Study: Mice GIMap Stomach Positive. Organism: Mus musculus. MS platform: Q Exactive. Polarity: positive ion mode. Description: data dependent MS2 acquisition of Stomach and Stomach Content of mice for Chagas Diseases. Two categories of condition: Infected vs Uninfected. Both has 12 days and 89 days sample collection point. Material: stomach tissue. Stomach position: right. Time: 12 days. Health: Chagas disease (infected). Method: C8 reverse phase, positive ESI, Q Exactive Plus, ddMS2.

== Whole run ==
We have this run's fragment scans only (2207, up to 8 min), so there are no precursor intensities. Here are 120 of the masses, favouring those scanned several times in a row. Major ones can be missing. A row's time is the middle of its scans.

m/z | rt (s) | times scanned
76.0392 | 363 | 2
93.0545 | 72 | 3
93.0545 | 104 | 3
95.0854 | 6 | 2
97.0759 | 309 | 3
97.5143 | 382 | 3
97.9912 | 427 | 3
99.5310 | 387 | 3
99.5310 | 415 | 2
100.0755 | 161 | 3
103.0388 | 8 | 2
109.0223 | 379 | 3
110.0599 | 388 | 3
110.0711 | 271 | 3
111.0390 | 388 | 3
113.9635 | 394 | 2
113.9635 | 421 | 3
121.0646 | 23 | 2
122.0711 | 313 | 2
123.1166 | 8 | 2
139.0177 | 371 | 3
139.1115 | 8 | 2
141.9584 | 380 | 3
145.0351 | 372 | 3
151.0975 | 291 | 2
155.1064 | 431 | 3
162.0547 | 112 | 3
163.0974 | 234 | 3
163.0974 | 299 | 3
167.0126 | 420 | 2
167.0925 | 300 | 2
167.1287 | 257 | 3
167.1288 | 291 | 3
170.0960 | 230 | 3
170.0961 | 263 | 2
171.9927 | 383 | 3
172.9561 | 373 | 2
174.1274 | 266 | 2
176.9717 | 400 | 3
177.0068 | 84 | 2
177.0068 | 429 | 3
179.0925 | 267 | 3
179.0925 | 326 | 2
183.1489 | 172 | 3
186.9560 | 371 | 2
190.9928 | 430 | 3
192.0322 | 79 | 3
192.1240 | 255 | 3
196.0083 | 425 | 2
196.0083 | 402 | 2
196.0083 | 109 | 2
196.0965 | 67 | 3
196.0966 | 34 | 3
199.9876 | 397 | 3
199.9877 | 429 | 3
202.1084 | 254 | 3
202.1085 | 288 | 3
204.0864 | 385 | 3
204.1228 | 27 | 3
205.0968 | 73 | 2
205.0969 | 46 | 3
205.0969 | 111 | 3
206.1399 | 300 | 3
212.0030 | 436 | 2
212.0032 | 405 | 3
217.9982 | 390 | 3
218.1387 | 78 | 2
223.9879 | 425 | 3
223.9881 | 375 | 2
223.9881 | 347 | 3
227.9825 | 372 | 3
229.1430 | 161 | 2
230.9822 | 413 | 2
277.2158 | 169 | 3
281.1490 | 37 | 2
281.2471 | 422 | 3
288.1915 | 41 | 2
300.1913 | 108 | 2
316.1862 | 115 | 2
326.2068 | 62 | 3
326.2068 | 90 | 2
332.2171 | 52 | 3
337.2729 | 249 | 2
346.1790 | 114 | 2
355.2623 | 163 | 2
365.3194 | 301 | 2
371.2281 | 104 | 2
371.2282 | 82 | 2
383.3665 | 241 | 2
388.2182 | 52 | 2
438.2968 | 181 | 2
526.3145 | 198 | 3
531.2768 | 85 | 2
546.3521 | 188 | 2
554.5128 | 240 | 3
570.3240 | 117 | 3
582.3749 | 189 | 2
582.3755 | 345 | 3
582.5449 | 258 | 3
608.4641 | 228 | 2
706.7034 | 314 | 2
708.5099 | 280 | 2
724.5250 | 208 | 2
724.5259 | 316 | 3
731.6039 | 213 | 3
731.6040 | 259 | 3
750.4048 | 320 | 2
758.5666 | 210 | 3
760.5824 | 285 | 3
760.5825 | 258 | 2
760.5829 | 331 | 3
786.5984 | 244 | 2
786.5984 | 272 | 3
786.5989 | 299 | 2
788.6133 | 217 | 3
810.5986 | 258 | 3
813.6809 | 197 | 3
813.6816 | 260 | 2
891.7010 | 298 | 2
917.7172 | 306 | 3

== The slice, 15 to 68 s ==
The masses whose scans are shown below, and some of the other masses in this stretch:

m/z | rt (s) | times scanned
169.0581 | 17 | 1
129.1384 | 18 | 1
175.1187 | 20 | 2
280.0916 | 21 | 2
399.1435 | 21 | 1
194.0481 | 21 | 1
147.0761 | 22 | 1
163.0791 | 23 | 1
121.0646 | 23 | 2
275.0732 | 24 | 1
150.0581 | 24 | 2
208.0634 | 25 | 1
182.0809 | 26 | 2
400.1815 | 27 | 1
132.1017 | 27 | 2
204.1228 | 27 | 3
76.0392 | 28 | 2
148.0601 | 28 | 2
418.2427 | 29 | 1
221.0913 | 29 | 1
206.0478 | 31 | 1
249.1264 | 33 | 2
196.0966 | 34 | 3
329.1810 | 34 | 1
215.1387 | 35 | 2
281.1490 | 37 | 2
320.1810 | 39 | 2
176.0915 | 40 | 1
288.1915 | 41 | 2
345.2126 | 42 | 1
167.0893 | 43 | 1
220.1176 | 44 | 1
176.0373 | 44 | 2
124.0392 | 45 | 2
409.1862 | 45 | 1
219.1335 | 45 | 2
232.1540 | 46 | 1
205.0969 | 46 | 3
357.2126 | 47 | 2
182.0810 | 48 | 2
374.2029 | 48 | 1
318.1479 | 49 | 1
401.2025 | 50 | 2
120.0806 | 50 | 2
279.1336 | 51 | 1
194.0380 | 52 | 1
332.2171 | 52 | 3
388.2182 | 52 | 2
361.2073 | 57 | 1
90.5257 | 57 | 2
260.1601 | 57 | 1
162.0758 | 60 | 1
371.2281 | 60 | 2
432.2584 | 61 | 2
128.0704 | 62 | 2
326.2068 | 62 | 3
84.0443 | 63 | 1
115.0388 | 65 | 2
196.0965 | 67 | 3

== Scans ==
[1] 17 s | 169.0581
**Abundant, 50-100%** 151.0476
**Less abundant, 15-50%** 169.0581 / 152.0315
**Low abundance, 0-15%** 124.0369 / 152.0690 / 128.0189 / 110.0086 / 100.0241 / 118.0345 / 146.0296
Glutamine, NC(=O)CCC(N)C(=O)O; C5H10N2O3, [M+Na]+. No standard was run. Estimated probability 0.94. Class: Carboxylic acids and derivatives.
Ranked candidates for C5H10N2O3 [M+Na]+:
  Glutamine, NC(=O)CCC(N)C(=O)O (94%)
  not listed (6%)
Fragment ions:
  169.0581 C5H10N2NaO3+ precursor
  152.0315 C5H7NNaO3+ (NH3 lost)
  151.0476 C5H8N2NaO2+ (H2O lost)
  124.0369 C4H7NNaO2+ (CH3NO lost)

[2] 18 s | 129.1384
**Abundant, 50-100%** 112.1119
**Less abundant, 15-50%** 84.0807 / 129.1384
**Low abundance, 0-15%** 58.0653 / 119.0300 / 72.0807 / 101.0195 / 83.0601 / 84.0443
Likely formula C7H16N2 ([M+H]+, ion C7H17N2+). Estimated probability 0.92. Class: Organonitrogen compounds.
Ranked candidates for C7H16N2 [M+H]+:
  3-pyrrolidin-1-ylpropan-1-amine, NCCCN1CCCC1 (23%)
  not listed (77%)
Fragment ions:
  129.1384 C7H17N2+ precursor
  112.1119 C7H14N+ (NH3 lost)
  84.0807 C5H10N+ (C2H7N lost)
  72.0807 C4H10N+ (C3H7N lost)
  58.0653 C3H8N+ (C4H9N lost)

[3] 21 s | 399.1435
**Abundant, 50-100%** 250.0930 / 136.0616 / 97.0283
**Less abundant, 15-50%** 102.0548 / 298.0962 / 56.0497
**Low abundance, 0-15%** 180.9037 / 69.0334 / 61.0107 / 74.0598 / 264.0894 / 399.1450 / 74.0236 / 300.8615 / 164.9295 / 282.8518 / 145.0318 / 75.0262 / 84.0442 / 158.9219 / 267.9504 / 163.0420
Putatively S-adenosyl-L-methionine (C15H23N6O5S, [M]+): C[S+](CCC(N)C(=O)O)CC1OC(n2cnc3c(N)ncnc32)C(O)C1O. Compound class: 5-deoxyribonucleosides.
Fragment ions:
  399.1450 C15H23N6O5S+ precursor
  298.0962 C11H16N5O3S+
  264.0894 C10H18NO5S+
  250.0930 C10H12N5O3+ (piece *CC1OC(n2cnc3c(N)ncnc32)C(O)C1O)
  163.0420 C6H11O3S+
  145.0318 C6H9O2S+
  136.0616 C5H6N5+ protonated adenine
  102.0548 C4H8NO2+ (piece *CCC(N)C(=O)O)
  97.0283 C5H5O2+
  84.0442 C4H6NO+
  74.0598 C3H8NO+
  74.0236 C2H4NO2+
  69.0334 C4H5O+
  61.0107 C2H5S+
  56.0497 C3H6N+

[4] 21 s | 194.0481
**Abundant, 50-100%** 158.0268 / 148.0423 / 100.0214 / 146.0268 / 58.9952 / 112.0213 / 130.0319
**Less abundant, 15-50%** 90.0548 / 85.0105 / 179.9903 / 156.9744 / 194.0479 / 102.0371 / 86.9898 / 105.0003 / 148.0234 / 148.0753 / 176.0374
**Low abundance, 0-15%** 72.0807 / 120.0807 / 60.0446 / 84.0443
Likely formula C6H11NO4S ([M+H]+, ion C6H12NO4S+). Estimated probability 0.91. Class: Carboxylic acids and derivatives.
Ranked candidates for C6H11NO4S [M+H]+:
  2-(1,2-dihydroxyethyl)-1,3-thiazolidine-4-carboxylic acid, O=C(O)C1CSC(C(O)CO)N1 (10%)
  not listed (90%)
Fragment ions:
  194.0479 C6H12NO4S+ precursor
  176.0374 C6H10NO3S+ (H2O lost)
  158.0268 C6H8NO2S+ (2 H2O lost)
  148.0423 C5H10NO2S+ (CH2O2 lost)
  146.0268 C5H8NO2S+ (CH4O2 lost)
  130.0319 C5H8NOS+ (CH2O2 + H2O lost)
  112.0213 C5H6NS+
  105.0003 C3H5O2S+ (C3H7NO2 lost)
  102.0371 C4H8NS+ (C2H4O4 lost)
  100.0214 C4H6NS+ (C2H6O4 lost)
  90.0548 C3H8NO2+
  86.9898 C3H3OS+
  85.0105 C4H5S+
  84.0443 C4H6NO+
  72.0807 C4H10N+
  60.0446 C2H6NO+
  58.9952 C2H3S+

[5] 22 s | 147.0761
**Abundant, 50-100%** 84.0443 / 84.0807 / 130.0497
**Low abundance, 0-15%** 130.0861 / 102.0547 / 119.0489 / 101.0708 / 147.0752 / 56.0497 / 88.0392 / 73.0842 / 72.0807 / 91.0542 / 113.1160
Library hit: Glutamine; C5H10N2O3; [M+H]+; OC(=N)CCC(N)C(=O)O. Belongs to Organic acids and derivatives > Carboxylic acids and derivatives.
Fragment ions:
  147.0752 C5H11N2O3+ precursor
  130.0497 C5H8NO3+ (NH3 lost)
  102.0547 C4H8NO2+ (CH3NO lost)
  101.0708 C4H9N2O+ (CH2O2 lost)
  84.0443 C4H6NO+ (CH5NO2 lost)
  56.0497 C3H6N+ (C2H5NO3 lost)

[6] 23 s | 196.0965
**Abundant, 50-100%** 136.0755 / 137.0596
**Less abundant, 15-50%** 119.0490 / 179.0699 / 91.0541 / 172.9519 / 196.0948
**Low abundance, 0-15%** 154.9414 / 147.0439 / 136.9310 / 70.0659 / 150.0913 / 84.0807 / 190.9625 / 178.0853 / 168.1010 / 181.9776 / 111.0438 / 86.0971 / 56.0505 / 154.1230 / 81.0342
Ion formula C10H14NO3+; adduct and structure open. Estimated probability 1.00.
Fragment ions:
  196.0948 C10H14NO3+ precursor
  179.0699 C10H11O3+ (NH3 lost)
  147.0439 C9H7O2+
  137.0596 C8H9O2+ (C2H5NO lost)
  136.0755 C8H10NO+ (C2H4O2 lost)
  119.0490 C8H7O+ (C2H7NO2 lost)
  91.0541 C7H7+
  70.0659 C4H8N+

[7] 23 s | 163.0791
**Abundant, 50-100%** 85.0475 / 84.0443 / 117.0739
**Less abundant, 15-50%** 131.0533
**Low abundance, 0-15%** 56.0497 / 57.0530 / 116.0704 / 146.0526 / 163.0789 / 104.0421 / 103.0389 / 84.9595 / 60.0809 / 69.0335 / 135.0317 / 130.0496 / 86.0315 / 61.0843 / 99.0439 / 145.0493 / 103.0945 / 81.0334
Ion formula C6H12NO4+; adduct and structure open. What was isolated is the M+1 isotope of that ion.

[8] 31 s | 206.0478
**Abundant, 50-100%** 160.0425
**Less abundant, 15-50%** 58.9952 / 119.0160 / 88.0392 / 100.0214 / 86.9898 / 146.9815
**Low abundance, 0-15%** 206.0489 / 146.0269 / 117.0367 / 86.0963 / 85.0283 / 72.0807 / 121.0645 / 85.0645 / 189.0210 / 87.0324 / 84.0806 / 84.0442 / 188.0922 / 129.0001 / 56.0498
Likely formula C7H11NO4S ([M+H]+, ion C7H12NO4S+). Estimated probability 0.94. Class: Carboxylic acids and derivatives.
Fragment ions:
  206.0489 C7H12NO4S+ precursor
  160.0425 C6H10NO2S+ (CH2O2 lost)
  146.0269 C5H8NO2S+ (C2H4O2 lost)
  119.0160 C4H7O2S+ (C3H5NO2 lost)
  117.0367 C5H9OS+ (C2H3NO3 lost)
  100.0214 C4H6NS+
  88.0392 C3H6NO2+
  86.9898 C3H3OS+
  86.0963 C5H12N+
  85.0283 C4H5O2+
  72.0807 C4H10N+
  58.9952 C2H3S+

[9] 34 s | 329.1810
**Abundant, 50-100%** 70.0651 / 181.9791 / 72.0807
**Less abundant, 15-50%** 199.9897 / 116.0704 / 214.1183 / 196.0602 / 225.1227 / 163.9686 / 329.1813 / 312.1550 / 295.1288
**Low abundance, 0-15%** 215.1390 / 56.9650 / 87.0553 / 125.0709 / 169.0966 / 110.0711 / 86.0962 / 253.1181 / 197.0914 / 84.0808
Tentatively Val-Asn-Pro, CC(C)C(N)C(=O)NC(CC(N)=O)C(=O)N1CCCC1C(=O)O or a related isomer (C14H24N4O5, [M+H]+). Estimated probability 0.63.
Fragment ions:
  329.1813 C14H25N4O5+ precursor
  312.1550 C14H22N3O5+ (NH3 lost)
  253.1181 C12H17N2O4+ (C2H8N2O lost)
  225.1227 C11H17N2O3+
  215.1390 C10H19N2O3+
  214.1183 C9H16N3O3+
  197.0914 C9H13N2O3+
  196.0602 C9H10NO4+
  169.0966 C8H13N2O2+
  125.0709 C6H9N2O+
  116.0704 C5H10NO2+
  110.0711 C5H8N3+
  87.0553 C3H7N2O+
  86.0962 C5H12N+
  84.0808 C5H10N+
  72.0807 C4H10N+
  70.0651 C4H8N+

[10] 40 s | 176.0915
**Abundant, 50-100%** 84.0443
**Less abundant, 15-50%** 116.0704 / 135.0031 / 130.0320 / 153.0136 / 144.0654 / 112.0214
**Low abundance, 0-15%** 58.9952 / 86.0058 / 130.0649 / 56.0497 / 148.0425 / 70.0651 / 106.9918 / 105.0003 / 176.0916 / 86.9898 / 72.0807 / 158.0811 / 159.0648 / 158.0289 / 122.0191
Likely formula C7H13NO4 ([M+H]+, ion C7H14NO4+). Estimated probability 0.95. Class: Carboxylic acids and derivatives.
Ranked candidates for C7H13NO4 [M+H]+:
  dimethyl 2-aminopentanedioate, COC(=O)CCC(N)C(=O)OC (45%)
  Poly(gamma-ethyl L-glutamate), CCOC(=O)CCC(N)C(=O)O (5%)
  not listed (50%)
Fragment ions:
  176.0916 C7H14NO4+ precursor
  159.0648 C7H11O4+ (NH3 lost)
  158.0811 C7H12NO3+ (H2O lost)
  144.0654 C6H10NO3+ (CH4O lost)
  116.0704 C5H10NO2+ (C2H4O2 lost)
  84.0443 C4H6NO+ (C3H8O3 lost)
  72.0807 C4H10N+
  70.0651 C4H8N+
  56.0497 C3H6N+

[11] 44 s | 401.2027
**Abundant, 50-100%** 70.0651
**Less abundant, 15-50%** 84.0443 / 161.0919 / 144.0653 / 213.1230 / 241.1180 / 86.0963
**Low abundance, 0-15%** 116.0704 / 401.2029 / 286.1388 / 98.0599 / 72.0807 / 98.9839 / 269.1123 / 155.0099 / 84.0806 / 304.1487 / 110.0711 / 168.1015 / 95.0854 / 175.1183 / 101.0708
Likely formula C17H28N4O7 ([M+H]+, ion C17H29N4O7+). Estimated probability 0.99. Class: Carboxylic acids and derivatives.
Fragment ions:
  401.2029 C17H29N4O7+ precursor
  286.1388 C12H20N3O5+
  269.1123 C12H17N2O5+
  241.1180 C11H17N2O4+
  213.1230 C10H17N2O3+
  161.0919 C6H13N2O3+
  144.0653 C6H10NO3+
  116.0704 C5H10NO2+
  98.0599 C5H8NO+
  86.0963 C5H12N+
  84.0443 C4H6NO+
  72.0807 C4H10N+
  70.0651 C4H8N+

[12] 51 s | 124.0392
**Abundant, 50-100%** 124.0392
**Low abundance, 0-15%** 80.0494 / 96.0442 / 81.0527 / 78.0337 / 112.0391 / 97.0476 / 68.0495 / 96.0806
Ion formula C6H6NO2+; adduct and structure open. Estimated probability 1.00. Class: Pyridines and derivatives.
Fragment ions:
  124.0392 C6H6NO2+ precursor
  96.0442 C5H6NO+ (CO lost)
  80.0494 C5H6N+ (CO2 lost)
  78.0337 C5H4N+ (CH2O2 lost)
  68.0495 C4H6N+ (C2O2 lost)

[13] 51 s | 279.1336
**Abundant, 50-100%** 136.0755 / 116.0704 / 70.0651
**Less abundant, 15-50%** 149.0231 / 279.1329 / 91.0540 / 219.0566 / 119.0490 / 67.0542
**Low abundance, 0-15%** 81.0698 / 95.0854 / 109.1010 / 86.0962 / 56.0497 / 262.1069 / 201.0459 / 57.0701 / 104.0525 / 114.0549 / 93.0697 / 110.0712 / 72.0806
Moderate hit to tyrosyl-proline, c1cc(CC(N)C(=O)N2CCCC2C(=O)O)ccc1O; C14H18N2O4 as [M+H]+. The formula is firmer than the structure. Belongs to Carboxylic acids and derivatives.
Fragment ions:
  279.1329 C14H19N2O4+ precursor
  262.1069 C14H16NO4+ (NH3 lost)
  149.0231 C8H5O3+
  136.0755 C8H10NO+
  119.0490 C8H7O+
  116.0704 C5H10NO2+
  114.0549 C5H8NO2+
  91.0540 C7H7+
  86.0962 C5H12N+
  72.0806 C4H10N+
  70.0651 C4H8N+

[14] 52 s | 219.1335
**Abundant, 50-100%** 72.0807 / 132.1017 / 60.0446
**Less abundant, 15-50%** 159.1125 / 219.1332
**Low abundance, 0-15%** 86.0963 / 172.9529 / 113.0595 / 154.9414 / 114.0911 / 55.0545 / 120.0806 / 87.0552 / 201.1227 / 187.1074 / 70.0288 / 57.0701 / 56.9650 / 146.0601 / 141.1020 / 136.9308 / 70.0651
Likely formula C9H18N2O4 ([M+H]+, ion C9H19N2O4+). Estimated probability 0.99. Class: Carboxylic acids and derivatives.
Ranked candidates for C9H18N2O4 [M+H]+:
  COC(=O)C(NC(=O)C(N)CO)C(C)C (in silico) (18%)
  not listed (82%)
Fragment ions:
  219.1332 C9H19N2O4+ precursor
  201.1227 C9H17N2O3+ (H2O lost)
  187.1074 C8H15N2O3+ (CH4O lost)
  159.1125 C7H15N2O2+ (C2H4O2 lost)
  132.1017 C6H14NO2+ (C3H5NO2 lost)
  120.0806 C8H10N+
  114.0911 C6H12NO+
  113.0595 C6H9O2+
  87.0552 C3H7N2O+
  86.0963 C5H12N+
  72.0807 C4H10N+
  60.0446 C2H6NO+
  55.0545 C4H7+

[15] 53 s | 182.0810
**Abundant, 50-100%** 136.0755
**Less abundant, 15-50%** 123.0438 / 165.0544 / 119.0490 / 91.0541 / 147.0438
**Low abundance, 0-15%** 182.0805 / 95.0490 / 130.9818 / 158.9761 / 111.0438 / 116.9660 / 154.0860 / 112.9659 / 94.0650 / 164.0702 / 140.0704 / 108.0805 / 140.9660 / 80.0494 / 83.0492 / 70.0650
Ion formula C9H12NO3+; adduct and structure open. Estimated probability 1.00. Class: Carboxylic acids and derivatives.
Fragment ions:
  182.0805 C9H12NO3+ precursor
  165.0544 C9H9O3+ (NH3 lost)
  147.0438 C9H7O2+ (H2O + NH3 lost)
  136.0755 C8H10NO+ (CH2O2 lost)
  123.0438 C7H7O2+ (C2H5NO lost)
  119.0490 C8H7O+ (CH5NO2 lost)
  111.0438 C6H7O2+ (C3H5NO lost)
  95.0490 C6H7O+ (C3H5NO2 lost)
  91.0541 C7H7+ (C2H5NO3 lost)

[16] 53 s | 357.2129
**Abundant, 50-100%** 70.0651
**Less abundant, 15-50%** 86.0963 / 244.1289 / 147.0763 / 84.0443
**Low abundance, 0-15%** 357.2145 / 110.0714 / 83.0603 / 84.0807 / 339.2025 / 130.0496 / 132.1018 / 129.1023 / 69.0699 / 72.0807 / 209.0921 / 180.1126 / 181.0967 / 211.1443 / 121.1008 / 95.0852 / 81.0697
Likely formula C16H28N4O5 ([M+H]+, ion C16H29N4O5+). Estimated probability 0.97.
Ranked candidates for C16H28N4O5 [M+H]+:
  Gln-Pro-Ile, CCC(C)C(NC(=O)C1CCCN1C(=O)C(N)CCC(N)=O)C(=O)O (11%)
  Gln-Ile-Pro, CCC(C)C(NC(=O)C(N)CCC(N)=O)C(=O)N1CCCC1C(=O)O (6%)
  not listed (83%)
Fragment ions:
  357.2145 C16H29N4O5+ precursor
  339.2025 C16H27N4O4+ (H2O lost)
  244.1289 C10H18N3O4+
  211.1443 C11H19N2O2+
  209.0921 C10H13N2O3+
  181.0967 C9H13N2O2+
  180.1126 C9H14N3O+
  147.0763 C5H11N2O3+
  132.1018 C6H14NO2+
  130.0496 C5H8NO3+
  129.1023 C6H13N2O+
  121.1008 C9H13+
  110.0714 C5H8N3+
  95.0852 C7H11+
  86.0963 C5H12N+
  84.0807 C5H10N+
  84.0443 C4H6NO+
  83.0603 C4H7N2+
  81.0697 C6H9+
  72.0807 C4H10N+
  70.0651 C4H8N+
  69.0699 C5H9+

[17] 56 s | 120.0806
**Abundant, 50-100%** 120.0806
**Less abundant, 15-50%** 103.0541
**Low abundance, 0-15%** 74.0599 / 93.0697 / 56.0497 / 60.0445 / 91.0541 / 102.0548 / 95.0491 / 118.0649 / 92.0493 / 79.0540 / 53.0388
Ion formula C8H10N+; adduct and structure open. Estimated probability 1.00.
Fragment ions:
  120.0806 C8H10N+ precursor
  103.0541 C8H7+ (NH3 lost)
  93.0697 C7H9+ (HCN lost)
  91.0541 C7H7+ (CH3N lost)
  56.0497 C3H6N+ (C5H4 lost)

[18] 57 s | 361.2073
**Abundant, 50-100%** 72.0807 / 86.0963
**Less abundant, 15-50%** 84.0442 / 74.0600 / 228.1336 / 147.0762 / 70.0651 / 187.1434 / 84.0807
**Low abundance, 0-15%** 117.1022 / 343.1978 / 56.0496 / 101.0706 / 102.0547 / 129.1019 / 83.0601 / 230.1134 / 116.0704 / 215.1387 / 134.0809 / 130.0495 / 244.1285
Likely formula C15H28N4O6 ([M+H]+, ion C15H29N4O6+). Estimated probability 0.71.
Ranked candidates for C15H28N4O6 [M+H]+:
  Thr-Leu-Gln, CC(C)CC(NC(=O)C(N)C(C)O)C(=O)NC(CCC(N)=O)C(=O)O (15%)
  Thr-Ile-Gln, CCC(C)C(NC(=O)C(N)C(C)O)C(=O)NC(CCC(N)=O)C(=O)O (9%)
  Ile-Thr-Gln, CCC(C)C(N)C(=O)NC(C(=O)NC(CCC(N)=O)C(=O)O)C(C)O (7%)
  not listed (69%)
Fragment ions:
  343.1978 C15H27N4O5+ (H2O lost)
  244.1285 C10H18N3O4+
  230.1134 C9H16N3O4+
  228.1336 C10H18N3O3+
  215.1387 C10H19N2O3+
  187.1434 C9H19N2O2+
  147.0762 C5H11N2O3+
  134.0809 C5H12NO3+
  130.0495 C5H8NO3+
  129.1019 C6H13N2O+
  117.1022 C5H13N2O+
  116.0704 C5H10NO2+
  102.0547 C4H8NO2+
  101.0706 C4H9N2O+
  86.0963 C5H12N+
  84.0807 C5H10N+
  84.0442 C4H6NO+
  83.0601 C4H7N2+
  74.0600 C3H8NO+
  72.0807 C4H10N+
  70.0651 C4H8N+
  56.0496 C3H6N+

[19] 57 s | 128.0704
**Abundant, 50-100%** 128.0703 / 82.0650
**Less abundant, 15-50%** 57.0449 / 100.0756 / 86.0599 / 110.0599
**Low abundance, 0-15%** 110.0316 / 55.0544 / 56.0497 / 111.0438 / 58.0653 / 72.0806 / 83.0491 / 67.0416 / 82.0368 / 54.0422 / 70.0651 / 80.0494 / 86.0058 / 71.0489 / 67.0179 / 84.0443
Ion formula C6H10NO2+; adduct and structure open. Estimated probability 1.00.
Fragment ions:
  128.0703 C6H10NO2+ precursor
  111.0438 C6H7O2+ (NH3 lost)
  110.0599 C6H8NO+ (H2O lost)
  100.0756 C5H10NO+ (CO lost)
  86.0599 C4H8NO+ (C2H2O lost)
  83.0491 C5H7O+ (CH3NO lost)
  82.0650 C5H8N+ (CH2O2 lost)
  72.0806 C4H10N+ (C2O2 lost)
  70.0651 C4H8N+ (C2H2O2 lost)
  58.0653 C3H8N+ (C3H2O2 lost)
  56.0497 C3H6N+ (C3H4O2 lost)
  55.0544 C4H7+ (C2H3NO2 lost)

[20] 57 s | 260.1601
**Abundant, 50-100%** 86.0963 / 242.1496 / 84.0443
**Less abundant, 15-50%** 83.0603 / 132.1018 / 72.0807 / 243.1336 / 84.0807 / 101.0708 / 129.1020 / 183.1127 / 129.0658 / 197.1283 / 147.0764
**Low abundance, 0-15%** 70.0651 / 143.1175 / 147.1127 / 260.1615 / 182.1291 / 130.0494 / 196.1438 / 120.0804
Likely formula C11H21N3O4 ([M+H]+, ion C11H22N3O4+). Estimated probability 0.95. Class: Carboxylic acids and derivatives.
Ranked candidates for C11H21N3O4 [M+H]+:
  Gln-Ile, CCC(C)C(NC(=O)C(N)CCC(N)=O)C(=O)O (13%)
  Gln-Leu, CC(C)CC(NC(=O)C(N)CCC(N)=O)C(=O)O (4%)
  not listed (83%)
Fragment ions:
  260.1615 C11H22N3O4+ precursor
  243.1336 C11H19N2O4+ (NH3 lost)
  242.1496 C11H20N3O3+ (H2O lost)
  197.1283 C10H17N2O2+ (CH5NO2 lost)
  196.1438 C10H18N3O+ (CH2O2 + H2O lost)
  183.1127 C9H15N2O2+ (C2H7NO2 lost)
  182.1291 C9H16N3O+ (C2H6O3 lost)
  147.1127 C6H15N2O2+
  147.0764 C5H11N2O3+
  143.1175 C7H15N2O+
  132.1018 C6H14NO2+
  130.0494 C5H8NO3+
  129.1020 C6H13N2O+
  129.0658 C5H9N2O2+
  120.0804 C8H10N+
  101.0708 C4H9N2O+
  86.0963 C5H12N+
  84.0807 C5H10N+
  84.0443 C4H6NO+
  83.0603 C4H7N2+
  72.0807 C4H10N+
  70.0651 C4H8N+

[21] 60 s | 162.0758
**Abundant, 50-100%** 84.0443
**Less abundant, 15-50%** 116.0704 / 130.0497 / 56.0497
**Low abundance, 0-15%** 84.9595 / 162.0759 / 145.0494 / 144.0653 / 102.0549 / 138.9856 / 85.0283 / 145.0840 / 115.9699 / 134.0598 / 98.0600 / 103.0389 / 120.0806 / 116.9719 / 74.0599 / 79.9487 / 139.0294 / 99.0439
Level 2: Glutamic acid gamma methyl ester | C6H11NO4 | [M+H]+ | COC(=O)CCC(N)C(=O)O.
Fragment ions:
  162.0759 C6H12NO4+ precursor
  145.0494 C6H9O4+ (NH3 lost)
  144.0653 C6H10NO3+ (H2O lost)
  130.0497 C5H8NO3+ (CH4O lost)
  116.0704 C5H10NO2+ (CH2O2 lost)
  103.0389 C4H7O3+ (C2H5NO lost)
  102.0549 C4H8NO2+ (piece *CCC(N)C(=O)O)
  99.0439 C5H7O2+ (CH5NO2 lost)
  98.0600 C5H8NO+ (CH2O2 + H2O lost)
  85.0283 C4H5O2+ (C2H7NO2 lost)
  84.0443 C4H6NO+ (C2H6O3 lost)
  56.0497 C3H6N+

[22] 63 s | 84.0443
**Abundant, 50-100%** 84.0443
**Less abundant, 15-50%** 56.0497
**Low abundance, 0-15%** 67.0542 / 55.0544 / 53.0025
Ion formula C4H6NO+; adduct and structure open. May be an in-source fragment. Estimated probability 0.99.
Fragment ions:
  84.0443 C4H6NO+ precursor
  56.0497 C3H6N+ (CO lost)

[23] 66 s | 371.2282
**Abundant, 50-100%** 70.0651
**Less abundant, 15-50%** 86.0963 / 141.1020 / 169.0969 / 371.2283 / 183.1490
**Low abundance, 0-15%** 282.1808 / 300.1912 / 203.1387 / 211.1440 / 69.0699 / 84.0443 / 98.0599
Likely formula C17H30N4O5 ([M+H]+, ion C17H31N4O5+). Estimated probability 1.00. Class: Polypeptides.
Ranked candidates for C17H30N4O5 [M+H]+:
  CCC(C)C(NC(=O)C1CCCN1C(=O)C(C)N)C(=O)NC(C)C(=O)O (in silico) (19%)
  not listed (81%)
Fragment ions:
  371.2283 C17H31N4O5+ precursor
  300.1912 C14H26N3O4+ (C3H5NO lost)
  282.1808 C14H24N3O3+ (C3H7NO2 lost)
  211.1440 C11H19N2O2+
  203.1387 C9H19N2O3+
  183.1490 C10H19N2O+
  169.0969 C8H13N2O2+
  141.1020 C7H13N2O+
  86.0963 C5H12N+
  70.0651 C4H8N+

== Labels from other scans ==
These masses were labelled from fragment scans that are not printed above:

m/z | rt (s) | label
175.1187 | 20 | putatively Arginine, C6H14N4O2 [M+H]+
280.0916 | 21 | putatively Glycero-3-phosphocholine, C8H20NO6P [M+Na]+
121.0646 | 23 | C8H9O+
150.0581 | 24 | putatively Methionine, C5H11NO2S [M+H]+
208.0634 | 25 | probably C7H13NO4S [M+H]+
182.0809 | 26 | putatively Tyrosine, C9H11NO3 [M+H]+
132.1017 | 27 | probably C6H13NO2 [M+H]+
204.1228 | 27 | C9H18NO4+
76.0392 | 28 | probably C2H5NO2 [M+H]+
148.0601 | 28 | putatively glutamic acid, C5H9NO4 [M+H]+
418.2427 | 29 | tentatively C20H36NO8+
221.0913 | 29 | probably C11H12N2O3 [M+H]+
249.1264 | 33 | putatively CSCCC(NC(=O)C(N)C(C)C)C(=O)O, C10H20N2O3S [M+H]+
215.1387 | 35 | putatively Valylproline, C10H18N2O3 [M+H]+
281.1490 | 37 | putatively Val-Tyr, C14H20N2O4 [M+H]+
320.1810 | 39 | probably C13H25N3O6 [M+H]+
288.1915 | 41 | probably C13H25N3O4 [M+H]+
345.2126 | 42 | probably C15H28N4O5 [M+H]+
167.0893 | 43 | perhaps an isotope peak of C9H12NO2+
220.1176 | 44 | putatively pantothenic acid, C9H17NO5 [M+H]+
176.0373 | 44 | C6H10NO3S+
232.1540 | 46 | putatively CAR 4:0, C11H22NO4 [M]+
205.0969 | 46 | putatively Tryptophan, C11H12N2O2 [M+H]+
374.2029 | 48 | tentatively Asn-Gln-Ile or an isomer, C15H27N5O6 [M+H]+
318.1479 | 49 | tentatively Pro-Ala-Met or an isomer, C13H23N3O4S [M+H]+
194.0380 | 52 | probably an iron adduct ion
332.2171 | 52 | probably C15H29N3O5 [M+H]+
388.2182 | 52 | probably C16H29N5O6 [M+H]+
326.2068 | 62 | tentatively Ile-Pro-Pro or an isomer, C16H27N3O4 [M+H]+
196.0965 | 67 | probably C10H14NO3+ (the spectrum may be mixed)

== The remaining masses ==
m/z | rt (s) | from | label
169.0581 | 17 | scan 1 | Glutamine, C5H10N2O3 [M+Na]+
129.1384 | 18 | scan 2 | probably C7H16N2 [M+H]+
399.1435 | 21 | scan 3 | putatively S-adenosyl-L-methionine, C15H23N6O5S [M]+
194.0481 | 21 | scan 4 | probably C6H11NO4S [M+H]+
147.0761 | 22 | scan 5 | putatively Glutamine, C5H10N2O3 [M+H]+
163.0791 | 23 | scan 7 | perhaps an isotope peak of C6H12NO4+
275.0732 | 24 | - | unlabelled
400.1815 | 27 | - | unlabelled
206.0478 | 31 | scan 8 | probably C7H11NO4S [M+H]+
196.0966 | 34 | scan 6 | C10H14NO3+
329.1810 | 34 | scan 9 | tentatively Val-Asn-Pro or an isomer, C14H24N4O5 [M+H]+
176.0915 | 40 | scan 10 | probably C7H13NO4 [M+H]+
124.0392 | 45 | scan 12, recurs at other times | C6H6NO2+ (perhaps background, or a peak's tail)
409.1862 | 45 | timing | probably [2M+H]+ of the molecule that gives 205.0969 (putatively Tryptophan)
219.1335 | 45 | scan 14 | probably C9H18N2O4 [M+H]+
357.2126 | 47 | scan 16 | probably C16H28N4O5 [M+H]+
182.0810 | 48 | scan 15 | C9H12NO3+
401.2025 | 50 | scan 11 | probably C17H28N4O7 [M+H]+
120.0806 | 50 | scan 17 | C8H10N+
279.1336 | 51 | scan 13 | tentatively tyrosyl-proline or an isomer, C14H18N2O4 [M+H]+
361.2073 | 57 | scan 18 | probably C15H28N4O6 [M+H]+
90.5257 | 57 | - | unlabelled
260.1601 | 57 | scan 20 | probably C11H21N3O4 [M+H]+
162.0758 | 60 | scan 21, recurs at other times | putatively Glutamic acid gamma methyl ester, C6H11NO4 [M+H]+ (perhaps background, or a peak's tail)
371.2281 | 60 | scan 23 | probably C17H30N4O5 [M+H]+
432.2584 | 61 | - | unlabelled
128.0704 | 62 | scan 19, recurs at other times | C6H10NO2+ (perhaps background, or a peak's tail)
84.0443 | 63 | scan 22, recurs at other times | C4H6NO+ (perhaps background, or a peak's tail)
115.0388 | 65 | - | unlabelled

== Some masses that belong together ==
- At 46 s, 2 masses probably come from one molecule, putatively Tryptophan (C11H12N2O2): 205.0969 [M+H]+ and 409.1862 [2M+H]+.